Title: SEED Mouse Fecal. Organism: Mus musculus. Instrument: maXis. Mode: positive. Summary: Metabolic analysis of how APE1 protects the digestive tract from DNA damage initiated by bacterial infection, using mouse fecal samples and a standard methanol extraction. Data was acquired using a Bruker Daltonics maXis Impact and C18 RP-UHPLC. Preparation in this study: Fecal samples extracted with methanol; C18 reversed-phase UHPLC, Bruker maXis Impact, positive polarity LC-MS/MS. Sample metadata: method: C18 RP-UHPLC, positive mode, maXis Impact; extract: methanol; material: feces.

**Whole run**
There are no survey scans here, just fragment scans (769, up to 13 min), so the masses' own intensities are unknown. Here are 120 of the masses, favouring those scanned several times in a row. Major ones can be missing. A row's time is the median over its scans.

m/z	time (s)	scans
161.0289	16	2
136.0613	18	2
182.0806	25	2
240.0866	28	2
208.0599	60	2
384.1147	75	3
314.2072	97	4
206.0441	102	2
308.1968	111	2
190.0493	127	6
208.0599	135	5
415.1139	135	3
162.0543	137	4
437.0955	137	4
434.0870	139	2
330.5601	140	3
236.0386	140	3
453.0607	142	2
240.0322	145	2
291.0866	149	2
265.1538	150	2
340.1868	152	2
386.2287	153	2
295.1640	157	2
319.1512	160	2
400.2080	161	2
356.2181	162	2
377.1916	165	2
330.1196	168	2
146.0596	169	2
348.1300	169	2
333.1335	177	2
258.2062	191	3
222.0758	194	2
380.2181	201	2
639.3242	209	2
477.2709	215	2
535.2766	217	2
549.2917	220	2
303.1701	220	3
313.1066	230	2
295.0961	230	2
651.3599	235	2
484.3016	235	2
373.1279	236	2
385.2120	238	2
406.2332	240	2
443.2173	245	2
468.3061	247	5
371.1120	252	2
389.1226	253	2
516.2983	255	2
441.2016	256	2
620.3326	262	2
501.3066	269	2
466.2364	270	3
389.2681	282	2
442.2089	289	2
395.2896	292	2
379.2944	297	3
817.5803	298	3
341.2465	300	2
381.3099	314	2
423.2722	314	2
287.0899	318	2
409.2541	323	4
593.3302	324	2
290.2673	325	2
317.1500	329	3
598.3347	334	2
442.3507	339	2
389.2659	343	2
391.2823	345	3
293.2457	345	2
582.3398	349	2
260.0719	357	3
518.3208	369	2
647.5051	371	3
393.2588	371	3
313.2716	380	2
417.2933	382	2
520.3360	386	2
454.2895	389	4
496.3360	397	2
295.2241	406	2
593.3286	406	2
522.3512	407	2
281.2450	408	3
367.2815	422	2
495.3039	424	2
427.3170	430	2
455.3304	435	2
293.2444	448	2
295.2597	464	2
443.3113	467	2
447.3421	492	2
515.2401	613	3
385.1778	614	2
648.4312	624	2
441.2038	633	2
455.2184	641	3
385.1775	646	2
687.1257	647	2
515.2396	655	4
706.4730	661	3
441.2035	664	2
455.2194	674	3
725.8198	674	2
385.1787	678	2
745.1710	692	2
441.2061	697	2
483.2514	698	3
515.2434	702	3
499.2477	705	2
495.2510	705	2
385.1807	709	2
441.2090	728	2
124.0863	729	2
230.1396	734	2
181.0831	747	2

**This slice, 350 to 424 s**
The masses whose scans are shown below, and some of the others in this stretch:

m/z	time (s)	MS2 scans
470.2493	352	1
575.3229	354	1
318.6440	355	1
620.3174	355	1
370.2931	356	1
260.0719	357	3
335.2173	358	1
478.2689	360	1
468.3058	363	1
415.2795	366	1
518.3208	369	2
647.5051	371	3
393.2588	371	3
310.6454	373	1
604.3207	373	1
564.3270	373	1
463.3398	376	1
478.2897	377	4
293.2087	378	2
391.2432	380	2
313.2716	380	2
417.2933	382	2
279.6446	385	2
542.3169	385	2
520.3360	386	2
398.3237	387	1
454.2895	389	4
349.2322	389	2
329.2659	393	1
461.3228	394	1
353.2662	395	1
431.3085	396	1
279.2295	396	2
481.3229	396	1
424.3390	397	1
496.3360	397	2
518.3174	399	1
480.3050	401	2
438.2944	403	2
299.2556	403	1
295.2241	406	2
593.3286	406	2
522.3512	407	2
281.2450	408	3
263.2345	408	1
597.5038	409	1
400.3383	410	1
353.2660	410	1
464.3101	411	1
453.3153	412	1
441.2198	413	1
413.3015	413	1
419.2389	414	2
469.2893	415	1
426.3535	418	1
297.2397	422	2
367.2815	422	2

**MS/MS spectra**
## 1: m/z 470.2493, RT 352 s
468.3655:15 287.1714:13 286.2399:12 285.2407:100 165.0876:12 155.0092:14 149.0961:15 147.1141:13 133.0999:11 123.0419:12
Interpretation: Likely the lipid LPS 14:0 (C20H40NO9P, [M+H]+).
Peak assignments:
123.0419: C7H7O2+
133.0999: C10H13+
149.0961: C10H13O+
155.0092: C3H8O5P+
285.2407: C17H33O3+

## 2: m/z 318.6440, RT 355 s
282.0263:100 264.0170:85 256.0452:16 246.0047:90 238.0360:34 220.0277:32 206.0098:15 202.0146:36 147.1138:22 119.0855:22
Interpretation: Not annotated.

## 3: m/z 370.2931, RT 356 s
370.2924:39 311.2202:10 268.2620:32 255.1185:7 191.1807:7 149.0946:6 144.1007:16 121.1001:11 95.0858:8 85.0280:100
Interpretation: Fragments are those of a acylcarnitine. Mass fits CAR 14:1, C21H39NO4, as [M+H]+.
Peak assignments:
85.0280: C4H5O2+
95.0858: C7H11+
121.1001: C9H13+
144.1007: C7H14NO2+
149.0946: C10H13O+
268.2620: C17H34NO+
311.2202: C18H31O4+
370.2924: C21H40NO4+ (precursor)

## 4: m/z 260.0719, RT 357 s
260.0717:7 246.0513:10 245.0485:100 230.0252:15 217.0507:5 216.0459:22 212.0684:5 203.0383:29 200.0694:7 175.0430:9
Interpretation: C14H14NO2S+; most likely C14H13NO2S as [M+H]+. No structure assigned.
Peak assignments:
200.0694: C12H10NO2+
212.0684: C13H10NO2+
216.0459: C12H10NOS+
230.0252: C12H8NO2S+
260.0717: C14H14NO2S+ (precursor)

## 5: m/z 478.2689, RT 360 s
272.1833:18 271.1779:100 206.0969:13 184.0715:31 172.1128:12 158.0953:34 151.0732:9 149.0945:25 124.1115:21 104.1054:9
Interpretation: Tentative formulas, best first: C28H36N3O4+, score 0.09. Low-mass fragments fit 124.1115 C8H14N+, 104.1054 C5H14NO+.

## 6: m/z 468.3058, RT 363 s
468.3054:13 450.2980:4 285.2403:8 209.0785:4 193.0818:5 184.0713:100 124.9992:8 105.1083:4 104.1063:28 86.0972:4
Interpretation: Fragments are those of a lysophosphatidylcholine. Mass fits LPC 14:0, C22H46NO7P, as [M+H]+.
Peak assignments:
86.0972: C5H12N+
104.1063: C5H14NO+
124.9992: C2H6O4P+
184.0713: C5H15NO4P+
285.2403: C17H33O3+
450.2980: C22H45NO6P+
468.3054: C22H47NO7P+ (precursor)

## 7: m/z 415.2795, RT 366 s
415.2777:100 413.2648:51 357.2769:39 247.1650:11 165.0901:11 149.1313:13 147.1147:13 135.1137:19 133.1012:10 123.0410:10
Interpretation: The ion is C24H40NaO4+.
Peak assignments:
123.0410: C5H8NaO2+
133.1012: C10H13+
149.1313: C11H17+
165.0901: C10H13O2+
247.1650: C14H24NaO2+
415.2777: C24H40NaO4+ (precursor)

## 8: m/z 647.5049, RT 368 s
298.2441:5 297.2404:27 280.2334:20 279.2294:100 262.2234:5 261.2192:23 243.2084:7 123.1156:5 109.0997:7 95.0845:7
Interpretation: Tentative composition C36H71O9+.
Peak assignments:
95.0845: C7H11+
109.0997: C8H13+
123.1156: C9H15+
243.2084: C18H27+
261.2192: C18H29O+
279.2294: C18H31O2+
297.2404: C18H33O3+

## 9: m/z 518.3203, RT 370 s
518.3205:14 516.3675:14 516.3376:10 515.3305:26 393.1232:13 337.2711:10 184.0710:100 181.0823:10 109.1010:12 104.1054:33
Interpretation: [M+H]+ of LPC 18:3, C26H48NO7P (rule-based lipid annotation). Double-bond position and branching are not determined.
Peak assignments:
104.1054: C5H14NO+
109.1010: C8H13+
184.0710: C5H15NO4P+
337.2711: C21H37O3+
518.3205: C26H49NO7P+ (precursor)

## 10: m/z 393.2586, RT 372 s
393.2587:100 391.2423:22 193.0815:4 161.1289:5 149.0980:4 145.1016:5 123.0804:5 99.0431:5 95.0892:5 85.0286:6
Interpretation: Tentative composition C21H38NaO5+. A better scan would help confirm this.

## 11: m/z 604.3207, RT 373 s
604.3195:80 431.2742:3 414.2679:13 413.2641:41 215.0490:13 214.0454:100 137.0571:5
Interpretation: Tentative composition C34H47NNaO7+.
Ranked candidates for C34H47NO7 [M+Na]+:
CC(CCC(=O)O)C1CCC2C3C(O)CC4CC(OC(=O)CC5C(=O)Nc6ccccc65)CCC4(C)C3CC(O)C12C (in silico): 23%
not listed: 77%
Peak assignments:
137.0571: C6H10NaO2+
214.0454: C10H9NNaO3+
604.3195: C34H47NNaO7+ (precursor)

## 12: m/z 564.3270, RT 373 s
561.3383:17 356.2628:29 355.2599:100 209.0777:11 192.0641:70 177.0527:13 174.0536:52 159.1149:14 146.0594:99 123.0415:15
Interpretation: C34H46NO6+; most likely C34H45NO6 as [M+H]+. No structure assigned. Likely class: Steroids and steroid derivatives.
Ranked candidates for C34H45NO6 [M+H]+:
CC(CCC(=O)O)C1CCC2C3C(=O)CC4CC(OC(=O)CC5C(=O)Nc6ccccc65)CCC4(C)C3CCC12C (in silico): 19%
not listed: 81%
Peak assignments:
146.0594: C9H8NO+
159.1149: C12H15+
174.0536: C10H8NO2+
177.0527: C10H9O3+
192.0641: C10H10NO3+
209.0777: C11H13O4+
355.2599: C24H35O2+

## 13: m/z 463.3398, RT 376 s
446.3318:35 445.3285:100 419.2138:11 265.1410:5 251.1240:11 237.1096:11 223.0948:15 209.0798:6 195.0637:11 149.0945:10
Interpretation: Tentative composition C28H47O5+.
Peak assignments:
149.0945: C10H13O+
195.0637: C10H11O4+
209.0798: C11H13O4+
223.0948: C12H15O4+
237.1096: C13H17O4+
251.1240: C14H19O4+
265.1410: C15H21O4+
445.3285: C28H45O4+

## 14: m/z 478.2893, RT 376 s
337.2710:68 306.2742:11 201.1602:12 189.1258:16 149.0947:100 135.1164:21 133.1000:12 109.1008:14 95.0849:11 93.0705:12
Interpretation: The ion is C23H45NO7P+. A better scan would help confirm this.
Peak assignments:
93.0705: C7H9+
95.0849: C7H11+
109.1008: C8H13+
133.1000: C10H13+
135.1164: C10H15+
149.0947: C10H13O+
189.1258: C13H17O+
337.2710: C21H37O3+

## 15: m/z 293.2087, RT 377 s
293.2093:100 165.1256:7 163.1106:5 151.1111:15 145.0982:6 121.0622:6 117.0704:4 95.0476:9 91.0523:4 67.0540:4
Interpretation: The ion is C18H29O3+.
Peak assignments:
67.0540: C5H7+
91.0523: C7H7+
95.0476: C6H7O+
117.0704: C9H9+
151.1111: C10H15O+
163.1106: C11H15O+
165.1256: C11H17O+
293.2093: C18H29O3+ (precursor)

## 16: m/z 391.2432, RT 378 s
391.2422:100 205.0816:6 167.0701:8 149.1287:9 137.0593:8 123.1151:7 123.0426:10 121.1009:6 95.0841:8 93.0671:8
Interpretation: Tentative composition C23H35O5+. A better scan would help confirm this.

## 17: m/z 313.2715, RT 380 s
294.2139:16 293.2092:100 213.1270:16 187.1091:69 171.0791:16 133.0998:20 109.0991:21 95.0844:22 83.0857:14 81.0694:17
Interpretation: The ion is C19H37O3+. A better scan would help confirm this. Some main peaks are unassigned, so the spectrum may be mixed.

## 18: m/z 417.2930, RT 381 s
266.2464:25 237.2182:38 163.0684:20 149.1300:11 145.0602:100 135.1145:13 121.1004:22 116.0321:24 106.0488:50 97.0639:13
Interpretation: C21H41N2O6+; most likely C21H40N2O6 as [M+H]+. No structure assigned.
Ranked candidates for C21H40N2O6 [M+H]+:
CCCCCCCCCCCCCC(O)CC(=O)NCC(=O)NC(CO)C(=O)O (in silico): 17%
CC(C)CCCCCCCCCCC(O)CC(=O)NCC(=O)NC(CO)C(=O)O (in silico): 5%
not listed: 78%
Peak assignments:
97.0639: C6H9O+
106.0488: C3H8NO3+
116.0321: C4H6NO3+
121.1004: C9H13+
145.0602: C5H9N2O3+
237.2182: C16H29O+
266.2464: C17H32NO+

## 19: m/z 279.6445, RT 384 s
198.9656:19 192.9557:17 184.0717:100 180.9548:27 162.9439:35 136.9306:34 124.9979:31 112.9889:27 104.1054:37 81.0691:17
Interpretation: No confident match or formula.

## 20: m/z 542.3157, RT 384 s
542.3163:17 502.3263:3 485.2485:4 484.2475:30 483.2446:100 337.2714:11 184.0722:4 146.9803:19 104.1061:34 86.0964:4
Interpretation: C26H50NNaO7P+; most likely C26H50NO7P as [M+Na]+. No structure assigned. Likely class: Glycerophospholipids.
Peak assignments:
86.0964: C5H12N+
104.1061: C5H14NO+
146.9803: C2H5NaO4P+
483.2446: C23H41NaO7P+
542.3163: C26H50NNaO7P+ (precursor)

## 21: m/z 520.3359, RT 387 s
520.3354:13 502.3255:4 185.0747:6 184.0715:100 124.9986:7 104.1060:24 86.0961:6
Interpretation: Appears at about the same time as scan 20, and the two masses fit one molecule, C26H50NO7P, as [M+Na]+ there and [M+H]+ here. lysophosphatidylcholine; LPC 18:2; C26H50NO7P; [M+H]+.
Peak assignments:
86.0961: C5H12N+
104.1060: C5H14NO+
124.9986: C2H6O4P+
184.0715: C5H15NO4P+
520.3354: C26H51NO7P+ (precursor)

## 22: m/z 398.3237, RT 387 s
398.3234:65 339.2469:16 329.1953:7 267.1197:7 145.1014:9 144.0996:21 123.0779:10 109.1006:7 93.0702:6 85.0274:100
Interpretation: CAR 16:1, C23H43NO4, [M+H]+; acylcarnitine by its class-specific fragments. The chain is known only by its carbons and double bonds.
Peak assignments:
85.0274: C4H5O2+
93.0702: C7H9+
109.1006: C8H13+
144.0996: C7H14NO2+
398.3234: C23H44NO4+ (precursor)

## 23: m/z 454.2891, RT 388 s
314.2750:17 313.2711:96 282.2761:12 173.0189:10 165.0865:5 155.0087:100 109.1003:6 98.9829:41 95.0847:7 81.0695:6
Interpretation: Lipid: LPE 16:0 (C21H44NO7P, [M+H]+).
Peak assignments:
81.0695: C6H9+
95.0847: C7H11+
98.9829: H4O4P+
109.1003: C8H13+
155.0087: C3H8O5P+
173.0189: C3H10O6P+
282.2761: C18H36NO+
313.2711: C19H37O3+

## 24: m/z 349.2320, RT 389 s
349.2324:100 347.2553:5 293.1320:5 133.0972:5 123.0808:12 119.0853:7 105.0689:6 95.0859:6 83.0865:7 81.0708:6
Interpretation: C19H34NaO4+; most likely C19H34O4 as [M+Na]+. No structure assigned. Another ion of the same compound would help confirm this.
Peak assignments:
81.0708: C6H9+
83.0865: C6H11+
95.0859: C7H11+
105.0689: C8H9+
119.0853: C9H11+
123.0808: C8H11O+
349.2324: C19H34NaO4+ (precursor)

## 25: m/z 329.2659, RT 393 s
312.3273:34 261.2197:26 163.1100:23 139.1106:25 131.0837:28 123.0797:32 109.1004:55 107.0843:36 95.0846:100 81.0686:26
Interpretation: C19H37O4+; most likely C19H36O4 as [M+H]+. No structure assigned.
Peak assignments:
81.0686: C6H9+
95.0846: C7H11+
107.0843: C8H11+
109.1004: C8H13+
123.0797: C8H11O+
131.0837: C10H11+
139.1106: C9H15O+
163.1100: C11H15O+
261.2197: C18H29O+

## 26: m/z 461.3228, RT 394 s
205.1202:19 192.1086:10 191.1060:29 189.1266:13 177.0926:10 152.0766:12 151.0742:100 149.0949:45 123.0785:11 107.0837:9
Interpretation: C28H45O5+; most likely C28H44O5 as [M+H]+. No structure assigned. A better scan would help confirm this.
Peak assignments:
107.0837: C8H11+
123.0785: C8H11O+
149.0949: C10H13O+
151.0742: C9H11O2+
189.1266: C13H17O+
191.1060: C12H15O2+
205.1202: C13H17O2+

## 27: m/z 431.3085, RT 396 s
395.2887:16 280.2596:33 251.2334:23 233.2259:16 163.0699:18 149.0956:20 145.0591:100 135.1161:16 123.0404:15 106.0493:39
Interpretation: C22H43N2O6+; most likely C22H42N2O6 as [M+H]+. No structure assigned.
Peak assignments:
106.0493: C3H8NO3+
123.0404: C2H7N2O4+
135.1161: C10H15+
145.0591: C5H9N2O3+
149.0956: C10H13O+
163.0699: C5H11N2O4+
233.2259: C17H29+
251.2334: C17H31O+
280.2596: C18H34NO+
395.2887: C22H39N2O4+

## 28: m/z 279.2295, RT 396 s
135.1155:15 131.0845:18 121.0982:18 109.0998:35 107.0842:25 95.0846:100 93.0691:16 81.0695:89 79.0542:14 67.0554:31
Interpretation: The ion is C18H31O2+.
Peak assignments:
67.0554: C5H7+
79.0542: C6H7+
81.0695: C6H9+
93.0691: C7H9+
95.0846: C7H11+
107.0842: C8H11+
109.0998: C8H13+
131.0845: C10H11+
135.1155: C10H15+

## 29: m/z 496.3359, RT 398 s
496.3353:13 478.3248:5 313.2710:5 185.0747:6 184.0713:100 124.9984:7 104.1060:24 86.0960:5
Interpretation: lysophosphatidylcholine; LPC 16:0; C24H50NO7P; [M+H]+.
Peak assignments:
86.0960: C5H12N+
104.1060: C5H14NO+
124.9984: C2H6O4P+
184.0713: C5H15NO4P+
313.2710: C19H37O3+
478.3248: C24H49NO6P+
496.3353: C24H51NO7P+ (precursor)

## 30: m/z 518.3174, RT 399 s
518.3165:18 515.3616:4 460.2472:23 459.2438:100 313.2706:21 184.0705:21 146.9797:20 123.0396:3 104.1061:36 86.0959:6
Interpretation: Appears at about the same time as scan 29, and together they fit one molecule, C24H50NO7P, as [M+H]+ there and [M+Na]+ here. [M+Na]+ of C24H50NO7P. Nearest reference: LPC 16:0; the fit is partial.
Peak assignments:
86.0959: C5H12N+
104.1061: C5H14NO+
146.9797: C2H5NaO4P+
313.2706: C19H37O3+
459.2438: C21H41NaO7P+
518.3165: C24H50NNaO7P+ (precursor)

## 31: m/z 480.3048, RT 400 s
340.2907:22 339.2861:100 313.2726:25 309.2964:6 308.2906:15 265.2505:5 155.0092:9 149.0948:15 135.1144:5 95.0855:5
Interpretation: LPE 18:1, C23H46NO7P, [M+H]+; lysophosphatidylethanolamine by its class-specific fragments. Double-bond position and branching are not determined.
Peak assignments:
95.0855: C7H11+
149.0948: C10H13O+
155.0092: C3H8O5P+
265.2505: C18H33O+
308.2906: C20H38NO+
313.2726: C19H37O3+
339.2861: C21H39O3+

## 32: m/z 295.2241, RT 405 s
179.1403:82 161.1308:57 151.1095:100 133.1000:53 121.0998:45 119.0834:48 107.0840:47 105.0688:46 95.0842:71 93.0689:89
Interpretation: C18H31O3+; most likely C18H30O3 as [M+H]+. No structure assigned.
Peak assignments:
93.0689: C7H9+
95.0842: C7H11+
105.0688: C8H9+
107.0840: C8H11+
119.0834: C9H11+
121.0998: C9H13+
133.1000: C10H13+
151.1095: C10H15O+
161.1308: C12H17+

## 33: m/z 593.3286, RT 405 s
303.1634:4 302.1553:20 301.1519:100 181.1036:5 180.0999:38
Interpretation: The ion is C33H45N4O6+.
Peak assignments:
180.0999: C10H14NO2+
303.1634: C12H23N4O5+

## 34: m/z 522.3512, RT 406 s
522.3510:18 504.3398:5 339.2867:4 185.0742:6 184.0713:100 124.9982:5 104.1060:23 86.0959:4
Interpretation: Level 3: LPC 18:1 | C26H52NO7P | [M+H]+.
Peak assignments:
86.0959: C5H12N+
104.1060: C5H14NO+
124.9982: C2H6O4P+
184.0713: C5H15NO4P+
504.3398: C26H51NO6P+
522.3510: C26H53NO7P+ (precursor)

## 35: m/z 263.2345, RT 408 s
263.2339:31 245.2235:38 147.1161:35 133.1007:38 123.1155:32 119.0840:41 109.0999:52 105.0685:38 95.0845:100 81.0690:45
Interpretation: The ion is C18H31O+.
Peak assignments:
81.0690: C6H9+
95.0845: C7H11+
105.0685: C8H9+
109.0999: C8H13+
119.0840: C9H11+
123.1155: C9H15+
133.1007: C10H13+
147.1161: C11H15+
245.2235: C18H29+
263.2339: C18H31O+ (precursor)

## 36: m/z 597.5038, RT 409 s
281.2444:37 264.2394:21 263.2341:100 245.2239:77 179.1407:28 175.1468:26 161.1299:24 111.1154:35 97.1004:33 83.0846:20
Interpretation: The ion is C36H69O6+.
Peak assignments:
83.0846: C6H11+
97.1004: C7H13+
111.1154: C8H15+
175.1468: C13H19+
179.1407: C12H19O+
245.2239: C18H29+
263.2341: C18H31O+
281.2444: C18H33O2+

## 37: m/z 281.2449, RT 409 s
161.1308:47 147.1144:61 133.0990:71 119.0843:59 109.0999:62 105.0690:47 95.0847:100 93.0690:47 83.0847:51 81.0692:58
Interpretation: The ion is C18H33O2+.
Peak assignments:
81.0692: C6H9+
83.0847: C6H11+
93.0690: C7H9+
95.0847: C7H11+
105.0690: C8H9+
109.0999: C8H13+
119.0843: C9H11+
133.0990: C10H13+

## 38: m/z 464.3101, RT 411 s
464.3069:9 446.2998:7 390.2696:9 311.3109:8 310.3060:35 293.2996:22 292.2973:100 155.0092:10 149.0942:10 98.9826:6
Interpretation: C23H47NO6P+; most likely C23H46NO6P as [M+H]+. No structure assigned. Likely class: Glycerophospholipids.
Ranked candidates for C23H46NO6P [M+H]+:
CCCCCC=CCC=CCCCCCCCCNCCOP(=O)(O)OCC(O)CO (in silico): 14%
not listed: 86%
Peak assignments:
98.9826: H4O4P+
149.0942: C10H13O+
155.0092: C3H8O5P+
292.2973: C20H38N+
310.3060: C20H40NO+
446.2998: C23H45NO5P+
464.3069: C23H47NO6P+ (precursor)

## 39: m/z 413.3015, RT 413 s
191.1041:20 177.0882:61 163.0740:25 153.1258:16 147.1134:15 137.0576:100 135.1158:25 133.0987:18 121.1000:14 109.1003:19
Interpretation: The ion is C27H41O3+. Likely class: Prenol lipids.
Ranked candidates for C27H40O3 [M+H]+:
CC(=CCCC1(C)CCc2cc(O)cc(C)c2O1)CCC=C(C)CCC(=O)C(C)C: 18%
CC(=CCCC1(C)CCc2cc(O)cc(C)c2O1)CCCC(C)C(=O)C=CC(C)C: 9%
CC(C)=CC(O)CC(C)=CCCC(C)=CCCC1(C)CCc2cc(O)cc(C)c2O1: 6%
CC(=CCCC1(C)CCc2cc(O)cc(C)c2O1)CCC=C(C)CCC1OC1(C)C: 5%
CC(=CCCC(C)=CCCC(C)=CCCC1(C)CCc2cc(O)cc(C)c2O1)CO: 3%
not listed: 59%
Peak assignments:
109.1003: C8H13+
121.1000: C9H13+
135.1158: C10H15+
137.0576: C8H9O2+
153.1258: C10H17O+
163.0740: C10H11O2+
191.1041: C12H15O2+

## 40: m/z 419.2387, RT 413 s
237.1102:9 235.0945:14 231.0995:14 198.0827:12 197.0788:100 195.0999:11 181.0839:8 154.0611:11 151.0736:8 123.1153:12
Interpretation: The ion is C24H35O6+. Likely class: Prenol lipids.
Peak assignments:
123.1153: C9H15+
151.0736: C9H11O2+
181.0839: C10H13O3+
195.0999: C11H15O3+
197.0788: C10H13O4+
231.0995: C14H15O3+
235.0945: C13H15O4+
237.1102: C13H17O4+

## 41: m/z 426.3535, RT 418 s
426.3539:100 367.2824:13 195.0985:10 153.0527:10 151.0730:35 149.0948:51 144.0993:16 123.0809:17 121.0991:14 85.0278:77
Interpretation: The ion is C25H48NO4+. Likely class: Fatty Acyls.
Peak assignments:
85.0278: C4H5O2+
121.0991: C9H13+
123.0809: C8H11O+
149.0948: C10H13O+
151.0730: C9H11O2+
153.0527: C8H9O3+
367.2824: C22H39O4+
426.3539: C25H48NO4+ (precursor)

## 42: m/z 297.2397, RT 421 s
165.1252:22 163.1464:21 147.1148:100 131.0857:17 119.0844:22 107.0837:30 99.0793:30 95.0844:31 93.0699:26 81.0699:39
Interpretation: The ion is C18H33O3+.
Peak assignments:
81.0699: C6H9+
93.0699: C7H9+
95.0844: C7H11+
99.0793: C6H11O+
107.0837: C8H11+
119.0844: C9H11+
131.0857: C10H11+
147.1148: C11H15+
163.1464: C12H19+
165.1252: C11H17O+

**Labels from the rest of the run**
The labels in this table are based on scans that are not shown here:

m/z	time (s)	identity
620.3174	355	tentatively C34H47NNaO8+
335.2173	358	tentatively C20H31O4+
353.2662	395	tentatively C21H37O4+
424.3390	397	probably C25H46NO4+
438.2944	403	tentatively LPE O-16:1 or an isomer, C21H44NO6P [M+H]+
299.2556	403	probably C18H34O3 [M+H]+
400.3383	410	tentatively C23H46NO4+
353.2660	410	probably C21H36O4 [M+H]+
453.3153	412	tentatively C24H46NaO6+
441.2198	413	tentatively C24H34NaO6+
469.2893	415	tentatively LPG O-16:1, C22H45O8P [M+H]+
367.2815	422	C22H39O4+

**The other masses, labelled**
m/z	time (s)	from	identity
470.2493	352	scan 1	likely LPS 14:0, C20H40NO9P [M+H]+
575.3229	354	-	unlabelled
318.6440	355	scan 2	unlabelled
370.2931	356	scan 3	CAR 14:1, C21H39NO4 [M+H]+
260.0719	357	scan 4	probably C14H13NO2S [M+H]+
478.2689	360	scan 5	unlabelled
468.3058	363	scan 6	LPC 14:0, C22H46NO7P [M+H]+
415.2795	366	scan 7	C24H40NaO4+
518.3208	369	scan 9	LPC 18:3, C26H48NO7P [M+H]+
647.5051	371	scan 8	tentatively C36H71O9+
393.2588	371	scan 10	tentatively C21H38NaO5+
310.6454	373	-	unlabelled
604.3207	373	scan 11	tentatively C34H47NNaO7+
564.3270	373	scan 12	probably C34H45NO6 [M+H]+
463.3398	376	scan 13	tentatively C28H47O5+
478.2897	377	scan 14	probably C23H45NO7P+
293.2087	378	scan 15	C18H29O3+
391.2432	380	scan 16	tentatively C23H35O5+
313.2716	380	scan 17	probably C19H37O3+ (the spectrum may be mixed)
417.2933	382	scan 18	probably C21H40N2O6 [M+H]+
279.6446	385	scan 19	unlabelled
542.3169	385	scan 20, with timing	probably [M+Na]+ of the molecule that gives 520.3360 (LPC 18:2)
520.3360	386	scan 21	LPC 18:2, C26H50NO7P [M+H]+
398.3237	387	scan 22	CAR 16:1, C23H43NO4 [M+H]+
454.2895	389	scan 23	LPE 16:0, C21H44NO7P [M+H]+
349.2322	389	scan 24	probably C19H34O4 [M+Na]+
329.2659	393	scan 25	probably C19H36O4 [M+H]+
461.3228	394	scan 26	probably C28H44O5 [M+H]+
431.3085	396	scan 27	probably C22H42N2O6 [M+H]+
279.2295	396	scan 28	C18H31O2+
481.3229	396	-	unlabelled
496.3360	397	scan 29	LPC 16:0, C24H50NO7P [M+H]+
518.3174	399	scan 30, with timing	probably [M+Na]+ of the molecule that gives 496.3360 (LPC 16:0)
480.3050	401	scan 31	LPE 18:1, C23H46NO7P [M+H]+
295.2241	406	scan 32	probably C18H30O3 [M+H]+
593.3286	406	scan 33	C33H45N4O6+
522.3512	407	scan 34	LPC 18:1, C26H52NO7P [M+H]+
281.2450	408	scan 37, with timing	probably [M+H-H2O]+ of the molecule that gives 299.2556 (C18H34O3)
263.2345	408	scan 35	C18H31O+
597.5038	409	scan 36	C36H69O6+
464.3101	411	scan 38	probably C23H46NO6P [M+H]+
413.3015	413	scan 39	C27H41O3+
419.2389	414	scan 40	C24H35O6+
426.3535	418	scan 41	C25H48NO4+
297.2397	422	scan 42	C18H33O3+

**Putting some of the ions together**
- At 386 s, 2 masses probably come from one molecule, LPC 18:2 (C26H50NO7P): 520.3360 [M+H]+ and 542.3169 [M+Na]+.
- At 397 s, 2 masses probably come from one molecule, LPC 16:0 (C24H50NO7P): 496.3360 [M+H]+ and 518.3174 [M+Na]+.
- At 403 s, 2 masses probably come from one molecule, C18H34O3: 299.2556 [M+H]+ and 281.2450 [M+H-H2O]+.